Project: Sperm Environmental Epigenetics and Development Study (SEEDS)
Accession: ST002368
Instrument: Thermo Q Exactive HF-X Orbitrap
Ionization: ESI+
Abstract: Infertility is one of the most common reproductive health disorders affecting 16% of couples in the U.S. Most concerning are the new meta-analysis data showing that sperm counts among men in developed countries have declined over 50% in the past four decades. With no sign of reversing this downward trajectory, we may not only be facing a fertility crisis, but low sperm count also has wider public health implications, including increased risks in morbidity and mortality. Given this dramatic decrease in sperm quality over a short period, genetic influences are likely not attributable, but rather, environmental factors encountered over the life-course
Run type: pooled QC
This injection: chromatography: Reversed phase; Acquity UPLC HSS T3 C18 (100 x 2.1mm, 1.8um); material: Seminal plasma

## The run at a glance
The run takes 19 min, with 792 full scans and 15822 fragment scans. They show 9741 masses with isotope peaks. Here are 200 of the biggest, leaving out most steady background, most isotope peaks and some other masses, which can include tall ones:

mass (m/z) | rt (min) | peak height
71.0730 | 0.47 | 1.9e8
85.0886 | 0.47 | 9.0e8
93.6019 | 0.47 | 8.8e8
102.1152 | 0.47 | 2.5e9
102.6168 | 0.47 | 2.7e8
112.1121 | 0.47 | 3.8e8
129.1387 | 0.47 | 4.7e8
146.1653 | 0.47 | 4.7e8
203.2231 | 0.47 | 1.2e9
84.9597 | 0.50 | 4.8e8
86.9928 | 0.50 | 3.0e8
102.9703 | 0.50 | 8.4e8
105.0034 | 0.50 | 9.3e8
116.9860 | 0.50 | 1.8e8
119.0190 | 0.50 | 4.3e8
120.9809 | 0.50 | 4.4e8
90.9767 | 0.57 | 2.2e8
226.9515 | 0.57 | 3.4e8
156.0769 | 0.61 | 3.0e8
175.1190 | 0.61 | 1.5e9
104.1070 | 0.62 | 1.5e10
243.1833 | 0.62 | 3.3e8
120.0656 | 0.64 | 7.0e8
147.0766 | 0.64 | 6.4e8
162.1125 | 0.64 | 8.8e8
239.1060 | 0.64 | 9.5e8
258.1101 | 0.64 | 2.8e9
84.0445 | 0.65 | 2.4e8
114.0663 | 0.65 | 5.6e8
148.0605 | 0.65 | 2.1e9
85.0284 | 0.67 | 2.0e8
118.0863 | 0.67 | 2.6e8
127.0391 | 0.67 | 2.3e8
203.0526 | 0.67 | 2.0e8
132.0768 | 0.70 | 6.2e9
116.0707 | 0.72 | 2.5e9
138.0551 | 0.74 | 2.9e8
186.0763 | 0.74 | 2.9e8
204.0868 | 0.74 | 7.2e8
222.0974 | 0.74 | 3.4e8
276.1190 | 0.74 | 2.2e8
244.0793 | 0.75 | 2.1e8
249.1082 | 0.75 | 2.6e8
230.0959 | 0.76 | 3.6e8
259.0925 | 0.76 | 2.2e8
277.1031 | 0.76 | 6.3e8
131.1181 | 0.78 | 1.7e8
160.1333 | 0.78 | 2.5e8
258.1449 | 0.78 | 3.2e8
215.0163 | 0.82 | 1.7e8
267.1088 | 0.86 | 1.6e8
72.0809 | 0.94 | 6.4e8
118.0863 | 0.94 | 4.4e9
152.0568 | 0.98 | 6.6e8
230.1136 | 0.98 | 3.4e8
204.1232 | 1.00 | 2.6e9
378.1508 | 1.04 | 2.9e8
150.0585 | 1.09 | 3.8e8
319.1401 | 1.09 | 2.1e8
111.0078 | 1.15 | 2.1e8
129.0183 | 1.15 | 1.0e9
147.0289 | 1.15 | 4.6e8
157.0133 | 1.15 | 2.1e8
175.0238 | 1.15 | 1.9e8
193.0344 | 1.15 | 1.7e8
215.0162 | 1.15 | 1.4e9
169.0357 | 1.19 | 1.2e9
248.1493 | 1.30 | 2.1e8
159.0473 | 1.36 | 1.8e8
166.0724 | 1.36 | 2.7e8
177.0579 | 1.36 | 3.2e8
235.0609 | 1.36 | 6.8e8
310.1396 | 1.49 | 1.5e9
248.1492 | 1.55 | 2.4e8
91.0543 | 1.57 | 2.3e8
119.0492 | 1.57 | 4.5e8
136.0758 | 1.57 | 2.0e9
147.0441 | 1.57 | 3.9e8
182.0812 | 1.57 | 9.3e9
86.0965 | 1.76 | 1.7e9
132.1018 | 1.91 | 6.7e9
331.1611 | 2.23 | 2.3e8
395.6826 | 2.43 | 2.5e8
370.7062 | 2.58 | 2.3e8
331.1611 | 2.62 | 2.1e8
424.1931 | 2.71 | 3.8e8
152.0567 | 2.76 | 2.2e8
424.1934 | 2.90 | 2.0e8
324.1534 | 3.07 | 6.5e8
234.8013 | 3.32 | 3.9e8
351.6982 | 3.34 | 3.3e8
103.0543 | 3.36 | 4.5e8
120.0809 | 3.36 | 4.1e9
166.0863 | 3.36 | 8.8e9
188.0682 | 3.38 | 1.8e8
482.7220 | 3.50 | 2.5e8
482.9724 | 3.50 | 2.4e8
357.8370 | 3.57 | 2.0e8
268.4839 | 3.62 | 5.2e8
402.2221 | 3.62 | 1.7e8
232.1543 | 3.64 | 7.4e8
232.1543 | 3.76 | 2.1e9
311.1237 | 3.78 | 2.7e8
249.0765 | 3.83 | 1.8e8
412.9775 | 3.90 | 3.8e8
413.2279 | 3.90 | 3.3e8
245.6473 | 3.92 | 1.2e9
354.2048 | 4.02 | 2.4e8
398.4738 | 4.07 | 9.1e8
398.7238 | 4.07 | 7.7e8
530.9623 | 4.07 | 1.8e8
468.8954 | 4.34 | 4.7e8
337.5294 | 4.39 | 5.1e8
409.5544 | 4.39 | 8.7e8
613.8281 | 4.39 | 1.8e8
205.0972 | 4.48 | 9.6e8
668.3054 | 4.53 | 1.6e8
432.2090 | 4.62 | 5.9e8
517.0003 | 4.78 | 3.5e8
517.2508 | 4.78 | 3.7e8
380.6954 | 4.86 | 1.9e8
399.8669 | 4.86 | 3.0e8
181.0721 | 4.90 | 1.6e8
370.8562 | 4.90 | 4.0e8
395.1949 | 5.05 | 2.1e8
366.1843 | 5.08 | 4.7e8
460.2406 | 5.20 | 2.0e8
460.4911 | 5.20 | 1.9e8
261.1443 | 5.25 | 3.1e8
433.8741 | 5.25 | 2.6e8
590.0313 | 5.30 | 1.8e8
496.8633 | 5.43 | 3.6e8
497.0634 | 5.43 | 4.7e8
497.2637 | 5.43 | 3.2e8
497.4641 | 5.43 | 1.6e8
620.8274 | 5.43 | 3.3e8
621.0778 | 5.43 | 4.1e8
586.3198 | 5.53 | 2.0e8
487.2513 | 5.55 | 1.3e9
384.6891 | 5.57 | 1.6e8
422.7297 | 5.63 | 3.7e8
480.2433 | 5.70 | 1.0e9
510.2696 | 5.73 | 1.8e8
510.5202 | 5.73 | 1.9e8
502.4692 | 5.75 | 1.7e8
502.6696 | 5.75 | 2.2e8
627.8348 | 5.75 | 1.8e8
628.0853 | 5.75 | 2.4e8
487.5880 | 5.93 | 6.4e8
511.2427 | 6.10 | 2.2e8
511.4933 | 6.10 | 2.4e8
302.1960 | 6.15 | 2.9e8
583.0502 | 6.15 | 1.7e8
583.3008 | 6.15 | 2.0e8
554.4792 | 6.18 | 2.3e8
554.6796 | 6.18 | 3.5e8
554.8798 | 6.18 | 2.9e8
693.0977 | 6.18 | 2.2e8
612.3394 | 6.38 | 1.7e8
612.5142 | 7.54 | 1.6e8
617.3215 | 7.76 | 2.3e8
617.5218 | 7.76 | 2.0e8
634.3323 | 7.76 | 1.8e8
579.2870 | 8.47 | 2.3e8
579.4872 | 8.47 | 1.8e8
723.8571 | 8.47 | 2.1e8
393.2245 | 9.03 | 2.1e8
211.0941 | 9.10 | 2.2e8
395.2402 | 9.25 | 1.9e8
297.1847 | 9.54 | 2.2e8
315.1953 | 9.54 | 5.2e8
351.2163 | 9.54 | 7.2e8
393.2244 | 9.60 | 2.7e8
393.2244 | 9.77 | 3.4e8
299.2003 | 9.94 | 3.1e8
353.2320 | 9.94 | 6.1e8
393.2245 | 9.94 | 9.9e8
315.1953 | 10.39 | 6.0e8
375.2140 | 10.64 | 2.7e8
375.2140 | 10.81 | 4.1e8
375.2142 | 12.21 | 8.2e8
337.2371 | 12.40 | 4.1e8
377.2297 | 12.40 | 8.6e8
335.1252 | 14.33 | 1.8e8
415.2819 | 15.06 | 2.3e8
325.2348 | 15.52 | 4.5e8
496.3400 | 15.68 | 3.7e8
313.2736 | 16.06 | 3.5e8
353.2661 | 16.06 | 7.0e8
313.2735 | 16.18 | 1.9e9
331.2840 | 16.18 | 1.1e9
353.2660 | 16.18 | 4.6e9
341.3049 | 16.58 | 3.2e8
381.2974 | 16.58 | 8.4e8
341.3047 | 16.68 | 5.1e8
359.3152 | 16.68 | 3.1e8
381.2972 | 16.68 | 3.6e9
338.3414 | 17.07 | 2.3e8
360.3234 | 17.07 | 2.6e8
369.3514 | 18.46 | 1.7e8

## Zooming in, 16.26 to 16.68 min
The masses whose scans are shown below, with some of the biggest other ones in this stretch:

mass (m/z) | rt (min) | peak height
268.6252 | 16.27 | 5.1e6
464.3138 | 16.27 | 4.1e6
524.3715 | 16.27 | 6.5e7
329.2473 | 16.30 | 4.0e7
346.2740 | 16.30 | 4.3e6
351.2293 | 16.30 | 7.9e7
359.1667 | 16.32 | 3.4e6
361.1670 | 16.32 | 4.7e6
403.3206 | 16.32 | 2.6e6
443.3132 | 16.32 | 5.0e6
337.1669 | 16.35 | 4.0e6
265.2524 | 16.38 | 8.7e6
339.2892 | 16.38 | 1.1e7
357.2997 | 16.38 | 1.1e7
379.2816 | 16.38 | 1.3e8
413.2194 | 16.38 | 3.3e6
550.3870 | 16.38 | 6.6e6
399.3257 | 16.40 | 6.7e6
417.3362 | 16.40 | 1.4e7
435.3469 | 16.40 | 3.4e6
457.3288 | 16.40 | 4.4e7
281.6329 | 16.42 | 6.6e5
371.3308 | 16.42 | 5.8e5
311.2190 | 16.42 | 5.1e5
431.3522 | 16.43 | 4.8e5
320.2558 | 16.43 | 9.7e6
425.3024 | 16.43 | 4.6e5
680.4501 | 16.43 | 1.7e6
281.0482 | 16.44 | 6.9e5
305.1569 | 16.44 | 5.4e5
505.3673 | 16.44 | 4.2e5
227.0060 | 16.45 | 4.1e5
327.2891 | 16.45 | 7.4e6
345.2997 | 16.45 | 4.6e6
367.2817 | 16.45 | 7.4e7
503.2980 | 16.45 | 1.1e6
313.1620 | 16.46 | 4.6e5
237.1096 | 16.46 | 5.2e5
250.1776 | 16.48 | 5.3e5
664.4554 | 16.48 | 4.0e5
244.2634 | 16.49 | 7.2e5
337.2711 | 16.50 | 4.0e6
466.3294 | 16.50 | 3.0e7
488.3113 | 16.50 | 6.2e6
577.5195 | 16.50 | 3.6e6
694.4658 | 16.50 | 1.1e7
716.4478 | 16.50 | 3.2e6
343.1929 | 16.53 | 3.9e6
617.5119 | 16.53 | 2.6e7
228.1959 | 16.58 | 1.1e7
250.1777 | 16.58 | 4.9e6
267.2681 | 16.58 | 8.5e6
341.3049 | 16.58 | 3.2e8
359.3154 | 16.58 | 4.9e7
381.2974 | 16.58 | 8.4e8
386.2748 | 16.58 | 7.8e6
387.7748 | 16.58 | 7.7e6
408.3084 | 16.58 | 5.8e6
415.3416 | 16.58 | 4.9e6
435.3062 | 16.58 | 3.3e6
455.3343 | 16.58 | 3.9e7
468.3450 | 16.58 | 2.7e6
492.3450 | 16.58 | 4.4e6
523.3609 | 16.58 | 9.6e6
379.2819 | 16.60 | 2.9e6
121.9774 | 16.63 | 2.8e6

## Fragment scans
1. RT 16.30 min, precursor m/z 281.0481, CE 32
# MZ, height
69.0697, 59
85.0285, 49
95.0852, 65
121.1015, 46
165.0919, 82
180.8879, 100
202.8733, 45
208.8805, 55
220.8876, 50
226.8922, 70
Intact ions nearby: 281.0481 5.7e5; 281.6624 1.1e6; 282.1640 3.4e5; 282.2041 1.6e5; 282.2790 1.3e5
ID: Likely inorganic or metal-containing ion. This scan alone may not settle the call. (p = 0.78) The spectrum may be mixed.

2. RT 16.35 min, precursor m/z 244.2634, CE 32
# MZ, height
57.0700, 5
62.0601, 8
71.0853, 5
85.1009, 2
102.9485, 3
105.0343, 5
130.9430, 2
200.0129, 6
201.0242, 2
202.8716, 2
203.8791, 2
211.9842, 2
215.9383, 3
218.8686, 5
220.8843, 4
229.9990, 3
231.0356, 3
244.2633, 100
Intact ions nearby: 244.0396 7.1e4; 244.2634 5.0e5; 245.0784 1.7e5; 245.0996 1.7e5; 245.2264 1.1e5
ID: Ion C15H34NO+, likely [M+H]+ of C15H33NO; structure open.

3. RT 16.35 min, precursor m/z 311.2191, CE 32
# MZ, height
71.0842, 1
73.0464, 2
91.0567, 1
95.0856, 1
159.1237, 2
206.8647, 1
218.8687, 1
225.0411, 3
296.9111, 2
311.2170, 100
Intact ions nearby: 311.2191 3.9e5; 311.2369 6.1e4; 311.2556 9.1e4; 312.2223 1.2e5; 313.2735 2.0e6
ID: Reads as magnesium adduct ion (MgC18H32ONa+). This scan alone may not settle the call. (p = 0.95)

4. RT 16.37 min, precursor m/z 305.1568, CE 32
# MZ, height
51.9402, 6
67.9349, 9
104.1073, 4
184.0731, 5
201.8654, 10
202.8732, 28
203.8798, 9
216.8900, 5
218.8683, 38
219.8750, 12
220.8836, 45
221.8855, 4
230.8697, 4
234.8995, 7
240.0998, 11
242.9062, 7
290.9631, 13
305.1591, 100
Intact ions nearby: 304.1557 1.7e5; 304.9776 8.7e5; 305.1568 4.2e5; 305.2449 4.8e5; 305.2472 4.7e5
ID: Small ions: 104.1073 C5H14NO+. The spectrum may be mixed.

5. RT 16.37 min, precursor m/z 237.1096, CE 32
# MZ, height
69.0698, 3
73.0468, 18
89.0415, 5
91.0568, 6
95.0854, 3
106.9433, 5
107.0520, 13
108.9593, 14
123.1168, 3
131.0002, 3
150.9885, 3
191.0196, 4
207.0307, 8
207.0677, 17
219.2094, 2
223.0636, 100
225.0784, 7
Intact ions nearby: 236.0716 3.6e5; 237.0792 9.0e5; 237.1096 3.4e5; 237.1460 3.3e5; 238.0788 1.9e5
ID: Likely siloxane background ion. (p = 0.95) The spectrum may be mixed.

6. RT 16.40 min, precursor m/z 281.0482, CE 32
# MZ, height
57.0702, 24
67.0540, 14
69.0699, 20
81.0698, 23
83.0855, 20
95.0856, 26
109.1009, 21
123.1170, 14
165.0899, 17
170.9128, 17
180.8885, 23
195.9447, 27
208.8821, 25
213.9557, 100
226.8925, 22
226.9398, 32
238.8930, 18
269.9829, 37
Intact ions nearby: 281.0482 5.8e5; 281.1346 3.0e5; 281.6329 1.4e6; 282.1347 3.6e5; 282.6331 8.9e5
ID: Likely inorganic or metal-containing ion. This scan alone may not settle the call. (p = 0.78) The spectrum may be mixed.

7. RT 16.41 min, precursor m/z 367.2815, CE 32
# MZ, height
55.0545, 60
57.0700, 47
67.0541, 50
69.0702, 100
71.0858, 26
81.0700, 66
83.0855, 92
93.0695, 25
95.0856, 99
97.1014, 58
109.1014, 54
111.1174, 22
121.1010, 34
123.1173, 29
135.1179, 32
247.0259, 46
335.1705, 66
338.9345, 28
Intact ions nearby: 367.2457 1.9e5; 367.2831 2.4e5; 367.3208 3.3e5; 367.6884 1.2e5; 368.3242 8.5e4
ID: Small ions: 123.1173 C9H15+, 121.1010 C9H13+, 111.1174 C8H15+, 109.1014 C8H13+, 97.1014 C7H13+, 95.0856 C7H11+, 93.0695 C7H9+, 83.0855 C6H11+, 81.0700 C6H9+, 71.0858 C5H11+, 69.0702 C5H9+, 67.0541 C5H7+, 57.0700 C4H9+, 55.0545 C4H7+. The spectrum may be mixed.

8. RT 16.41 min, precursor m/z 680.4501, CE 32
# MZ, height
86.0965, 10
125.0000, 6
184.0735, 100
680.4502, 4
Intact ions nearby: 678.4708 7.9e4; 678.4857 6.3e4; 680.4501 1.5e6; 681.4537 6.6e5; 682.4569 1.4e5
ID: Ion formula C34H67NO10P+; adduct and structure open. (p = 0.99).
Peak assignments:
- m/z 86.0965 C5H12N+
- m/z 125.0000 C2H6O4P+
- m/z 184.0735 C5H15NO4P+
- m/z 680.4502 C34H67NO10P+ (precursor)

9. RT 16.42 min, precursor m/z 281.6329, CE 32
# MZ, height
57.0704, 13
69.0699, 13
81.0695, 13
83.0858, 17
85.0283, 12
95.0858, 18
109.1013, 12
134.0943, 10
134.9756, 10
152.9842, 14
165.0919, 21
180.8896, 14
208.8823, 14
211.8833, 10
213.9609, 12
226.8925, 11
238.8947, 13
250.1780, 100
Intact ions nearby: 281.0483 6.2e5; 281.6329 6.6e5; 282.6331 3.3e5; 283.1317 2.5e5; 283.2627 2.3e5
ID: Small ions: 81.0695 C6H9+, 69.0699 C5H9+, 57.0704 C4H9+. The spectrum may be mixed.

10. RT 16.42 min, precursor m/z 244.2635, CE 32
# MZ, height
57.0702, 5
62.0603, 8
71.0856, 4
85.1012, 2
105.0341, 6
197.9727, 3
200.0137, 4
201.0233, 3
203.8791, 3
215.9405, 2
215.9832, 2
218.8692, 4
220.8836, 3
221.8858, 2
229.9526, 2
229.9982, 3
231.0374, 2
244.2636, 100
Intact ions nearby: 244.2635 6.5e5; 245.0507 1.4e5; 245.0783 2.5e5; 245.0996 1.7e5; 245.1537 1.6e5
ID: Ion C15H34NO+, likely [M+H]+ of C15H33NO; structure open.

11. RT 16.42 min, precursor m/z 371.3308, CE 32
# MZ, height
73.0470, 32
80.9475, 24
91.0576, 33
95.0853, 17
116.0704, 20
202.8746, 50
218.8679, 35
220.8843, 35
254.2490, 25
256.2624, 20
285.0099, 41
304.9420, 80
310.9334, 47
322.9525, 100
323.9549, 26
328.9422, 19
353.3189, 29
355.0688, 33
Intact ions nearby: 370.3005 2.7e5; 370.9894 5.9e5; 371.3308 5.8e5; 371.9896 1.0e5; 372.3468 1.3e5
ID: Small ions: 116.0704 C5H10NO2+, 95.0853 C7H11+. The spectrum may be mixed.

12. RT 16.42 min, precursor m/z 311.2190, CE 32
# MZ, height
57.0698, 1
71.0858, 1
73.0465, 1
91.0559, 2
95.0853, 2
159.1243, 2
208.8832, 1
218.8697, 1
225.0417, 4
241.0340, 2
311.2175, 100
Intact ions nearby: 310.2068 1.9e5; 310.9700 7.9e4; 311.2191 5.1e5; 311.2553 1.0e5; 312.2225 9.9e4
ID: Likely siloxane background ion. (p = 0.95)

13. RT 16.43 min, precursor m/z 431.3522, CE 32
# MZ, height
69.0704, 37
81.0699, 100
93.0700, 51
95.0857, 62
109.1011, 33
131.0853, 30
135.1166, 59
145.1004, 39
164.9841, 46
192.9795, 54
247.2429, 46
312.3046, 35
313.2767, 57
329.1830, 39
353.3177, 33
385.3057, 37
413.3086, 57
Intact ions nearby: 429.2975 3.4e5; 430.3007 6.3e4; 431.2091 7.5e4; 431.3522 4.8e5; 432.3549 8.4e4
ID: Ion formula probably C28H47O3+. (p = 0.61).
Peak assignments:
- m/z 69.0704 C5H9+
- m/z 81.0699 C6H9+
- m/z 93.0700 C7H9+
- m/z 95.0857 C7H11+
- m/z 109.1011 C8H13+
- m/z 131.0853 C10H11+
- m/z 135.1166 C10H15+
- m/z 145.1004 C11H13+
- m/z 247.2429 C18H31+

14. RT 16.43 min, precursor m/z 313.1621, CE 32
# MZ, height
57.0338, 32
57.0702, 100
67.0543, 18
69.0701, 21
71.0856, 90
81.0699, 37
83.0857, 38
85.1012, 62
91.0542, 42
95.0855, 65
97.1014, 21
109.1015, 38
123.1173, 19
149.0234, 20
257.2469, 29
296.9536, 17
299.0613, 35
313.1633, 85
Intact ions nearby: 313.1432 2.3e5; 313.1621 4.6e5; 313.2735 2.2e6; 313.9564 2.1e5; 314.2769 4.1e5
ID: Ion formula probably C14H26NaO6+. This spectrum alone may not be enough to confirm it. (p = 0.58) The spectrum may be mixed.
Peak assignments:
- m/z 57.0338 C3H5O+
- m/z 57.0702 C4H9+
- m/z 67.0543 C5H7+
- m/z 69.0701 C5H9+
- m/z 71.0856 C5H11+
- m/z 81.0699 C6H9+
- m/z 83.0857 C6H11+
- m/z 85.1012 C6H13+
- m/z 91.0542 C7H7+
- m/z 95.0855 C7H11+
- m/z 97.1014 C7H13+
- m/z 109.1015 C8H13+
- m/z 123.1173 C9H15+
- m/z 313.1633 C14H26NaO6+ (precursor)

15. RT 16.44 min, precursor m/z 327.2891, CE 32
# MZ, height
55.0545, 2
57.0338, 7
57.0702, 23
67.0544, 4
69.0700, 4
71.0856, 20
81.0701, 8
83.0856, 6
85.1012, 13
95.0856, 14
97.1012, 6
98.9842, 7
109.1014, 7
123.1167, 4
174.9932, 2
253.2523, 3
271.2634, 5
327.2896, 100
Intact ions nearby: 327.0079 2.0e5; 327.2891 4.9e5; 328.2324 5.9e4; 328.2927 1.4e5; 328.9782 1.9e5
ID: Ion formula C20H39O3+; adduct and structure open. (p = 1.00). Likely class: Glycerolipids.
Peak assignments:
- m/z 55.0545 C4H7+
- m/z 57.0338 C3H5O+
- m/z 57.0702 C4H9+
- m/z 67.0544 C5H7+
- m/z 69.0700 C5H9+
- m/z 71.0856 C5H11+
- m/z 81.0701 C6H9+
- m/z 83.0856 C6H11+
- m/z 85.1012 C6H13+
- m/z 95.0856 C7H11+
- m/z 97.1012 C7H13+
- m/z 109.1014 C8H13+
- m/z 123.1167 C9H15+
- m/z 253.2523 C17H33O+ loss of C3H6O2
- m/z 271.2634 C17H35O2+ loss of C3H4O
- m/z 327.2896 C20H39O3+ (precursor)

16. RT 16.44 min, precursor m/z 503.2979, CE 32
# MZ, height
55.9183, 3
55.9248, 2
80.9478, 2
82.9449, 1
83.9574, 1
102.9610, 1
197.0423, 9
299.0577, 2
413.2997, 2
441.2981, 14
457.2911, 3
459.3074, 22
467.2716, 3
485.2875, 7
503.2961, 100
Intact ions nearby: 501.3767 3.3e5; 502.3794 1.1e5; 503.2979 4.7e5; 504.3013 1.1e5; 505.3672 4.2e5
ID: Ion C27H44NaO7+, likely [M+Na]+ of C27H44O7; structure open. (p = 0.92).
Peak assignments:
- m/z 197.0423 C7H10NaO5+
- m/z 441.2981 C26H42NaO4+ loss of CH2O3
- m/z 457.2911 C26H42NaO5+ loss of CH2O2
- m/z 459.3074 C26H44NaO5+ loss of CO2
- m/z 485.2875 C27H42NaO6+ loss of H2O
- m/z 503.2961 C27H44NaO7+ (precursor)

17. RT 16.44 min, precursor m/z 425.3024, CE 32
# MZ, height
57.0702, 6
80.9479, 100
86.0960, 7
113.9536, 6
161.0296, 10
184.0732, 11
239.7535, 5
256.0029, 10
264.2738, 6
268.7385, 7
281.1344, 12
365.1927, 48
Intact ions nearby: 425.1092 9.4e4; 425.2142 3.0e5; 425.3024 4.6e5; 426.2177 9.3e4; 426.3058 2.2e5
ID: Ion formula probably C26H42NaO3+. This ion alone may not settle the call.

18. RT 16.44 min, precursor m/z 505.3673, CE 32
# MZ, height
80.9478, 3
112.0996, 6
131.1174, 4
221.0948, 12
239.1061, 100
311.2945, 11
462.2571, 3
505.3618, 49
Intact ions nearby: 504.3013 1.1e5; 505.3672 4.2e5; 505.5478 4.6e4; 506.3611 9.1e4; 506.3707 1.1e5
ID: Ion C26H53N2O5S+, likely [M+H]+ of C26H52N2O5S; structure open. (p = 0.96).
Peak assignments:
- m/z 131.1174 C6H15N2O+
- m/z 221.0948 C8H17N2O3S+
- m/z 311.2945 C20H39O2+
- m/z 505.3618 C26H53N2O5S+ (precursor)
Candidates for C26H52N2O5S [M+H]+, with the chance of each:
- CCCCCCCCCCCCCCCCCC(=O)OCCN1CCN(CCS(=O)(=O)O)CC1 (in silico) 0.21
- none of these 0.79

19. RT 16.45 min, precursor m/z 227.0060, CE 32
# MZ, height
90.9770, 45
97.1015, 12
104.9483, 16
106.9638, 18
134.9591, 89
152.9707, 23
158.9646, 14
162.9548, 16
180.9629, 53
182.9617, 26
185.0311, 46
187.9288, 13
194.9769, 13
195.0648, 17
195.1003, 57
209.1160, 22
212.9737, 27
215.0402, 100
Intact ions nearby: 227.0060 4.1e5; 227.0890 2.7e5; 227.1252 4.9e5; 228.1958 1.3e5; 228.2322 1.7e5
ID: Reads as nickel adduct ion (NiC6H12NO3Na+). (p = 0.52) The spectrum may be mixed.

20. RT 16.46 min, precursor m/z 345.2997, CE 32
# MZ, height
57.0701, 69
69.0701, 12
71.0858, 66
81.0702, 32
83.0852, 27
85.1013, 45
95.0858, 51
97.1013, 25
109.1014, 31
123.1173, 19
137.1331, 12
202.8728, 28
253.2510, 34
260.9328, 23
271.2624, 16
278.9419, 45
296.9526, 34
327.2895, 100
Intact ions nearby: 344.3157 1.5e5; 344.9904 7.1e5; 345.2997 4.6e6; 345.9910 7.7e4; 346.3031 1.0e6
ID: Probably MG 17:0, C20H40O4, as [M+H]+. (p = 0.76).
Peak assignments:
- m/z 57.0701 C4H9+
- m/z 69.0701 C5H9+
- m/z 71.0858 C5H11+
- m/z 81.0702 C6H9+
- m/z 83.0852 C6H11+
- m/z 85.1013 C6H13+
- m/z 95.0858 C7H11+
- m/z 97.1013 C7H13+
- m/z 109.1014 C8H13+
- m/z 123.1173 C9H15+
- m/z 137.1331 C10H17+
- m/z 271.2624 C17H35O2+ loss of C3H6O2
- m/z 327.2895 C20H39O3+ loss of H2O

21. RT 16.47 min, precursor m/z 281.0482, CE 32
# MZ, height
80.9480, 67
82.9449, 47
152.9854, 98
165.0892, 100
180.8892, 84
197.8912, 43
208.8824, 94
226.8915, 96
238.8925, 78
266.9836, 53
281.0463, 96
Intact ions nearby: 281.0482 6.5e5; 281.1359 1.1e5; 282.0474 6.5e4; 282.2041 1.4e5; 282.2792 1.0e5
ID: Likely inorganic or metal-containing ion. (p = 0.80)

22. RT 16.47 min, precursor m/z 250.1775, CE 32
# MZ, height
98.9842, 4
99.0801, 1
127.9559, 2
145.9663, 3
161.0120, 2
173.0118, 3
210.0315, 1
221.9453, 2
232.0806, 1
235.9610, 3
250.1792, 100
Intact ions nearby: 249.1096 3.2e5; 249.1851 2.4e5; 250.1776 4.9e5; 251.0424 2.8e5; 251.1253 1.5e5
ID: Ion formula C13H25NNaO2+; adduct and structure open. This ion alone may not settle the call.

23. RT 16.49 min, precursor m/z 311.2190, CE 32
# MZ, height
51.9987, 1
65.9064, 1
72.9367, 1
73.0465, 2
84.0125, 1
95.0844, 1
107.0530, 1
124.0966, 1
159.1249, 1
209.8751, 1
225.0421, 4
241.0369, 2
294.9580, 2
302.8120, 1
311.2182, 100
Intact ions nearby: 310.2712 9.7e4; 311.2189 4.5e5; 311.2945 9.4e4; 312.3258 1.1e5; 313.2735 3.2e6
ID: Reads as magnesium adduct ion (MgC18H32ONa+). This scan alone may not settle the call. (p = 0.95)

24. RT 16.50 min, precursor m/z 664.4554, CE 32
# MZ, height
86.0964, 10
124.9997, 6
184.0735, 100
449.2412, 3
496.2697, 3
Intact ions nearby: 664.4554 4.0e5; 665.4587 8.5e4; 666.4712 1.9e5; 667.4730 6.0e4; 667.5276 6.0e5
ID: Probably PC 26:1;O, C34H66NO9P, as [M+H]+. (p = 0.77).
Peak assignments:
- m/z 86.0964 C5H12N+
- m/z 124.9997 C2H6O4P+
- m/z 184.0735 C5H15NO4P+

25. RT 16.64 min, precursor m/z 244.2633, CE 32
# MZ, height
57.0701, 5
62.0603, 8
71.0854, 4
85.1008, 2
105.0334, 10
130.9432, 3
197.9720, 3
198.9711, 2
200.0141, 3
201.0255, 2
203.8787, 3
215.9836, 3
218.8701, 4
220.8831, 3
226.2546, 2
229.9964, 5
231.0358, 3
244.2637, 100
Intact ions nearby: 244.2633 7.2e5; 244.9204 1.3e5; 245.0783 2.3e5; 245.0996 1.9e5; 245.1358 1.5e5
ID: Ion C15H34NO+, likely [M+H]+ of C15H33NO; structure open.

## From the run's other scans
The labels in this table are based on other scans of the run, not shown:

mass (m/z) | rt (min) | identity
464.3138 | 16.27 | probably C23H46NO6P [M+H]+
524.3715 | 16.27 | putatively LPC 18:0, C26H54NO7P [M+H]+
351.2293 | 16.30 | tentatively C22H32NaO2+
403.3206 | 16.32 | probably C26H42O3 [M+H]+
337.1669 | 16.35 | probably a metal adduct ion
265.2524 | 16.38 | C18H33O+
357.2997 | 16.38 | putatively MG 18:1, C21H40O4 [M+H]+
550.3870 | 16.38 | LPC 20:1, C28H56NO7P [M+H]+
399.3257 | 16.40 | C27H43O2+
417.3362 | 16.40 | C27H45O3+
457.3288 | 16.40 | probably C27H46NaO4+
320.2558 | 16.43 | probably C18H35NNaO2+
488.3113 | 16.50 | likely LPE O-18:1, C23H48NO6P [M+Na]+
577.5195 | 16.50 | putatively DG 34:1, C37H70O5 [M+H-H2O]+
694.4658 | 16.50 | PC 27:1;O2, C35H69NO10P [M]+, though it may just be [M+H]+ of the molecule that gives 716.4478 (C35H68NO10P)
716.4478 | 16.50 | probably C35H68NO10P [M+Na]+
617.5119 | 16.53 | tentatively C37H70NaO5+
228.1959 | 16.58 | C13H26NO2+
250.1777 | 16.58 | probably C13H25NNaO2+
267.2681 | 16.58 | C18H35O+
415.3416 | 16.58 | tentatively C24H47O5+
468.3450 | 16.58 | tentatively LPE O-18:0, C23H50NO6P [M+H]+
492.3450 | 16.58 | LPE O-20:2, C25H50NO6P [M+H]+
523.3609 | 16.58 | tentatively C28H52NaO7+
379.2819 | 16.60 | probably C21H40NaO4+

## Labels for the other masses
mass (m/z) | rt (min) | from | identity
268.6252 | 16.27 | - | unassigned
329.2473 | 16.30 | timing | probably [M+H]+ of the molecule that gives 351.2293 (tentatively C22H32O2)
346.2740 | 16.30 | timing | probably [M+NH4]+ of the molecule that gives 351.2293 (tentatively C22H32O2)
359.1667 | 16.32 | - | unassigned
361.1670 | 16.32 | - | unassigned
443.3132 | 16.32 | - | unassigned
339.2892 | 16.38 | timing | probably [M+H-H2O]+ of the molecule that gives 357.2997 (putatively MG 18:1)
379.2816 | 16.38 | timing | probably [M+Na]+ of the molecule that gives 357.2997 (putatively MG 18:1)
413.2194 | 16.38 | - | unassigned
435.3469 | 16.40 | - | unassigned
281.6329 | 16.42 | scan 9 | unassigned
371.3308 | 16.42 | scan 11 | unassigned
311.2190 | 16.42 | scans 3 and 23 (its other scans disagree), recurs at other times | probably a magnesium adduct ion (perhaps background, or a peak's tail)
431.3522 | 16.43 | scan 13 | tentatively C28H47O3+
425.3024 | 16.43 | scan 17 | tentatively C26H42NaO3+
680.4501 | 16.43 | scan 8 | C34H67NO10P+
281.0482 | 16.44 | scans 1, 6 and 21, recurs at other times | probably an inorganic or metal-containing ion (perhaps background, or a peak's tail)
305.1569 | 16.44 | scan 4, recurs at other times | unassigned (perhaps background, or a peak's tail)
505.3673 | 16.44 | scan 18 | probably C26H52N2O5S [M+H]+
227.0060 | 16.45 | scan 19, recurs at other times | probably a nickel adduct ion (perhaps background, or a peak's tail)
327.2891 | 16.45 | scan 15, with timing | probably [M+H-H2O]+ of the molecule that gives 345.2997 (likely MG 17:0)
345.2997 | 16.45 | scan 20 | likely MG 17:0, C20H40O4 [M+H]+
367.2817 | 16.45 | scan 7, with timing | probably [M+Na]+ of the molecule that gives 345.2997 (likely MG 17:0)
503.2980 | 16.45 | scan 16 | probably C27H44O7 [M+Na]+
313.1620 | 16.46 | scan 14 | tentatively C14H26NaO6+ (the spectrum may be mixed)
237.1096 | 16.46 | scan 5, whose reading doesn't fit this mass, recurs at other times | unassigned (perhaps background, or a peak's tail)
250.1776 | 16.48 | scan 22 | probably C13H25NNaO2+
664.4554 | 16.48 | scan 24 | likely PC 26:1;O, C34H66NO9P [M+H]+
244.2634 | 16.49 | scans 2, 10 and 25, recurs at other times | probably C15H33NO [M+H]+ (perhaps background, or a peak's tail)
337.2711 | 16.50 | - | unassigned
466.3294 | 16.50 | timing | probably [M+H]+ of the molecule that gives 488.3113 (likely LPE O-18:1)
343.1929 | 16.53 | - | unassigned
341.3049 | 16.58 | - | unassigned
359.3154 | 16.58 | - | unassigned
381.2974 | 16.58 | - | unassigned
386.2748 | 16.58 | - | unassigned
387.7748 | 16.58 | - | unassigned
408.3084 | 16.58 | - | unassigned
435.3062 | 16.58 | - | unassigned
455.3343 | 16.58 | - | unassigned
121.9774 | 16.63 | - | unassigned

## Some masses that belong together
- At 16.30 min, 3 masses probably come from one molecule, C22H32O2: 351.2293 [M+Na]+, 329.2473 [M+H]+ and 346.2740 [M+NH4]+.
- At 16.38 min, 3 masses probably come from one molecule, putatively MG 18:1 (C21H40O4): 357.2997 [M+H]+, 379.2816 [M+Na]+ and 339.2892 [M+H-H2O]+.
- At 16.45 min, 3 masses probably come from one molecule, likely MG 17:0 (C20H40O4): 345.2997 [M+H]+, 367.2817 [M+Na]+ and 327.2891 [M+H-H2O]+.
- At 16.50 min, 2 masses probably come from one molecule, likely LPE O-18:1 (C23H48NO6P): 488.3113 [M+Na]+ and 466.3294 [M+H]+.